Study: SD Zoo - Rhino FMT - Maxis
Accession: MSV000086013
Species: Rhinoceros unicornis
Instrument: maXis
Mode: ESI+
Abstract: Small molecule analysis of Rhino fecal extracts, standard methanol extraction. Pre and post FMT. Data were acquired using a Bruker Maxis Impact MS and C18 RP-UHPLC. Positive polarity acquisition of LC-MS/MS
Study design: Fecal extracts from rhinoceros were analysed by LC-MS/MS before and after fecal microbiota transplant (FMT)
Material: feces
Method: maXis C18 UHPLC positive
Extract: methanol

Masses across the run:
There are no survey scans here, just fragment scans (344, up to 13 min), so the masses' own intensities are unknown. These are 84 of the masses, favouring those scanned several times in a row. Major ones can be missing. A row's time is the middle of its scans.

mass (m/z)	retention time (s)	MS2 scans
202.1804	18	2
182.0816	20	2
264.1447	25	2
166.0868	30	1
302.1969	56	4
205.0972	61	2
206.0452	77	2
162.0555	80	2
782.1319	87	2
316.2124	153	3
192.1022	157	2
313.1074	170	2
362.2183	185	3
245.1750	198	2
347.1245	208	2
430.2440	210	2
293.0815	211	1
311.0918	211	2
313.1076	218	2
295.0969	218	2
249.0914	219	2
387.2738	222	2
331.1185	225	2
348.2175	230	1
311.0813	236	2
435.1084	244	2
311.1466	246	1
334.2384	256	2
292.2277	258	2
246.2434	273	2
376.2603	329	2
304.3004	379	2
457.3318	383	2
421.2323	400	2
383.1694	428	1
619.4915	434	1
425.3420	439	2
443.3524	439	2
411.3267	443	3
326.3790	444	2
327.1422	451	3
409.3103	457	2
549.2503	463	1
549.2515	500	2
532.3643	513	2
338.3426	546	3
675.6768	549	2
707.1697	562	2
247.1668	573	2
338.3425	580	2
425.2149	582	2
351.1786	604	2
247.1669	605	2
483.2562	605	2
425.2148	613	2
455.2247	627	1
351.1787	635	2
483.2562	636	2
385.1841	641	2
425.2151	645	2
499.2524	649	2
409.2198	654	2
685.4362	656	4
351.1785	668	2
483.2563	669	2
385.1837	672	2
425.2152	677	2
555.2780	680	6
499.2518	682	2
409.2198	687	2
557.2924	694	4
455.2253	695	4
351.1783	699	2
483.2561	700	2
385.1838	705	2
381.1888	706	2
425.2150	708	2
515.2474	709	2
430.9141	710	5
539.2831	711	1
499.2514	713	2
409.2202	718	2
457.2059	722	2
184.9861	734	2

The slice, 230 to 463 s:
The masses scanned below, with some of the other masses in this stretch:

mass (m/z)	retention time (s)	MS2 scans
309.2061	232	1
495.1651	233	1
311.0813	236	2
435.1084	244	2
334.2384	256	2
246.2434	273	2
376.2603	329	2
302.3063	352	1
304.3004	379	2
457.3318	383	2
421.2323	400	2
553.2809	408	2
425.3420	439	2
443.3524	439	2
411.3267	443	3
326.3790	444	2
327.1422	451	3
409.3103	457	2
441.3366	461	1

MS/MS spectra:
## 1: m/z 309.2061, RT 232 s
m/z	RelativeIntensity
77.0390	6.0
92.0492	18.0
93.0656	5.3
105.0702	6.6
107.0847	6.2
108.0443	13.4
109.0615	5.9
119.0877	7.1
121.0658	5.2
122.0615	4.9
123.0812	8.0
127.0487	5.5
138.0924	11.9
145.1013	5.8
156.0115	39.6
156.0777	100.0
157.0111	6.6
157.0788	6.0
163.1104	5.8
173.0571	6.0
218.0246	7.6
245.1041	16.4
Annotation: Best ion formula, uncertain: C18H29O4+. Another ion of the same compound would help confirm this. Confidence 0.57.
Peaks: m/z 145.1013 C11H13+; m/z 123.0812 C8H11O+; m/z 121.0658 C8H9O+; m/z 107.0847 C8H11+; m/z 105.0702 C8H9+; m/z 77.0390 C6H5+

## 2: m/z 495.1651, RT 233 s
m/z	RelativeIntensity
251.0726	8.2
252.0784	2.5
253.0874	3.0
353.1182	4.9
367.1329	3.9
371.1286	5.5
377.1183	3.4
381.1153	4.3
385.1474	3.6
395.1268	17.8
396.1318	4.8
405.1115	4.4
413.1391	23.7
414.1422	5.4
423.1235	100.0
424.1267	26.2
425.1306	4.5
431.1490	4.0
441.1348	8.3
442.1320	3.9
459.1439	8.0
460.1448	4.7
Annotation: Best ion formula, uncertain: C27H27O9+. Confidence 0.52.
Peaks: m/z 459.1439 C27H23O7+; m/z 441.1348 C27H21O6+; m/z 431.1490 C26H23O6+; m/z 423.1235 C27H19O5+; m/z 413.1391 C26H21O5+; m/z 405.1115 C27H17O4+; m/z 395.1268 C26H19O4+; m/z 381.1153 C25H17O4+; m/z 371.1286 C24H19O4+; m/z 353.1182 C24H17O3+; m/z 251.0726 C16H11O3+

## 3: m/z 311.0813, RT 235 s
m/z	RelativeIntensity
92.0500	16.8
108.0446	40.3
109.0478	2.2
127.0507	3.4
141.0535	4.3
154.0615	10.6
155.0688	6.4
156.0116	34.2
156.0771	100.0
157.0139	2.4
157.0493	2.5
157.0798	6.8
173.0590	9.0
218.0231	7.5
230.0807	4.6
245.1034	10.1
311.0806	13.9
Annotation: [M+H]+ of C12H14N4O4S, probably Sulfadimethoxine, COc1cc(NS(=O)(=O)c2ccc(N)cc2)nc(OC)n1. Confidence 0.79.
Possible structures for C12H14N4O4S [M+H]+ (probability): Sulfadimethoxine, COc1cc(NS(=O)(=O)c2ccc(N)cc2)nc(OC)n1 79%; sulphamoprine, COc1cc(OC)nc(NS(=O)(=O)c2ccc(N)cc2)n1 9%; Sulfadoxine, COc1ncnc(NS(=O)(=O)c2ccc(N)cc2)c1OC 5%; other 7%
Peaks: m/z 311.0806 C12H15N4O4S+ precursor; m/z 245.1034 C12H13N4O2+; m/z 218.0231 C6H8N3O4S+ (piece *S(=O)(=O)Nc1cc(OC)nc(OC)n1); m/z 156.0771 C6H10N3O2+ (piece *Nc1cc(OC)nc(OC)n1); m/z 156.0116 C6H6NO2S+ (piece *S(=O)(=O)c1ccc(N)cc1); m/z 154.0615 C6H8N3O2+ (piece *Nc1cc(OC)nc(OC)n1); m/z 108.0446 C6H6NO+; m/z 92.0500 C6H6N+ (piece *c1ccc(N)cc1)

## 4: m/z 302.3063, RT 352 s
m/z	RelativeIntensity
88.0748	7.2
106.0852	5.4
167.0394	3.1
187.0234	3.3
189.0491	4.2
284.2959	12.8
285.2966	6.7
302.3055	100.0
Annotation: Composition C18H40NO2+; not identified further. Confidence 1.00.
Peaks: m/z 302.3055 C18H40NO2+ precursor; m/z 284.2959 C18H38NO+

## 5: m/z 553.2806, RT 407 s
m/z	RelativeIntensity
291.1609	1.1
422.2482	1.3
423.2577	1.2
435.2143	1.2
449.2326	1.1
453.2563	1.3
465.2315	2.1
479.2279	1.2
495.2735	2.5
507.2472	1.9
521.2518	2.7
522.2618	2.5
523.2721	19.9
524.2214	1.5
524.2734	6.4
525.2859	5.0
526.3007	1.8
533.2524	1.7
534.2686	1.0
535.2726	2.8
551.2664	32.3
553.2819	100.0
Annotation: Formula C26H33FN10O3 ([M+H]+), rings plus double bonds: 15. No structure assigned.
Peaks: m/z 553.2819 C26H34FN10O3+ precursor; m/z 535.2726 C26H32FN10O2+; m/z 525.2859 C25H34FN10O2+; m/z 523.2721 C25H32FN10O2+; m/z 521.2518 C25H30FN10O2+; m/z 495.2735 C24H32FN10O+; m/z 465.2315 C22H26FN10O+; m/z 453.2563 C23H30FN8O+

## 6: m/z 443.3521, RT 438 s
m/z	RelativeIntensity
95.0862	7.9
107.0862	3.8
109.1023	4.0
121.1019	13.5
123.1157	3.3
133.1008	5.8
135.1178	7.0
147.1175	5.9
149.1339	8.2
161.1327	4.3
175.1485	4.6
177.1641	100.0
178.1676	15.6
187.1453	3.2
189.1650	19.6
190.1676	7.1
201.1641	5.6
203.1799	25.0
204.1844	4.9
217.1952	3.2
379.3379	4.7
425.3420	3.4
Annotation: C29H47O3+; most likely C29H46O3 as [M+H]+. No structure assigned. Confidence 0.86.
Peaks: m/z 379.3379 C28H43+; m/z 203.1799 C15H23+; m/z 201.1641 C15H21+; m/z 189.1650 C14H21+; m/z 177.1641 C13H21+; m/z 175.1485 C13H19+; m/z 161.1327 C12H17+; m/z 149.1339 C11H17+; m/z 147.1175 C11H15+; m/z 135.1178 C10H15+; m/z 133.1008 C10H13+; m/z 121.1019 C9H13+; m/z 109.1023 C8H13+; m/z 95.0862 C7H11+

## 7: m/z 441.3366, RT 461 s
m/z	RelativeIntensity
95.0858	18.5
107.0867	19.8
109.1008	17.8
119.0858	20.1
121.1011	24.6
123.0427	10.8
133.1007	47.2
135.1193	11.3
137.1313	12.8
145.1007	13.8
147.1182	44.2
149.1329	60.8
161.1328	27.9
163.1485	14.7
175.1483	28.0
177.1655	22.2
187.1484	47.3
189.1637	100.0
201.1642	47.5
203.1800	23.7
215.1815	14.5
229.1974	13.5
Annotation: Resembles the [M+H-H2O]+ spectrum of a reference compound (C=C(C)C1CCC2(C(=O)O)CCC3(C)C(CCC4C5(C)CCC(=O)C(C)(C)C5C(O)CC43C)C12, m/z 453.3363); the precursor differs by -C. Ion formula C29H45O3+. The scaffold is a hypothesis.
Peaks: m/z 215.1815 C16H23+; m/z 203.1800 C15H23+; m/z 201.1642 C15H21+; m/z 189.1637 C14H21+; m/z 187.1484 C14H19+; m/z 177.1655 C13H21+; m/z 175.1483 C13H19+; m/z 163.1485 C12H19+; m/z 161.1328 C12H17+; m/z 149.1329 C11H17+; m/z 147.1182 C11H15+; m/z 145.1007 C11H13+; m/z 133.1007 C10H13+; m/z 121.1011 C9H13+; m/z 119.0858 C9H11+; m/z 109.1008 C8H13+; m/z 107.0867 C8H11+; m/z 95.0858 C7H11+

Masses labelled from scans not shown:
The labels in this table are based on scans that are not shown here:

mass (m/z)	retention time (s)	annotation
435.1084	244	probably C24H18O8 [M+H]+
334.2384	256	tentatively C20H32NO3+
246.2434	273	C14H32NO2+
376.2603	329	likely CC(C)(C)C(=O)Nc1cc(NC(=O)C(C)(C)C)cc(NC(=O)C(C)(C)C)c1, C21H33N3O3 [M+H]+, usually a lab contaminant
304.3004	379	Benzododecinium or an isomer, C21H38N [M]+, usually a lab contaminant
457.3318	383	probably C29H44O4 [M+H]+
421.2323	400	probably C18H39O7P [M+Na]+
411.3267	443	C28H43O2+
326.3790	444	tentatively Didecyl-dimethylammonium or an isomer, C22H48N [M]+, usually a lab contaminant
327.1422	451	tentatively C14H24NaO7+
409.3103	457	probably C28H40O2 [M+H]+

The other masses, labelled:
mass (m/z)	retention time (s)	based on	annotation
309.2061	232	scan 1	tentatively C18H29O4+
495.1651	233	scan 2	tentatively C27H27O9+
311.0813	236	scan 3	likely Sulfadimethoxine, C12H14N4O4S [M+H]+, often an added standard
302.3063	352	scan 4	C18H40NO2+
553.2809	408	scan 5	probably C26H33FN10O3 [M+H]+
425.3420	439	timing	probably [M+H-H2O]+ of the molecule that gives 443.3524 (C29H46O3)
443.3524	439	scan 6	probably C29H46O3 [M+H]+
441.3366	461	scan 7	C29H45O3+

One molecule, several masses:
- At 439 s, 2 masses probably come from one molecule, C29H46O3: 443.3524 [M+H]+ and 425.3420 [M+H-H2O]+.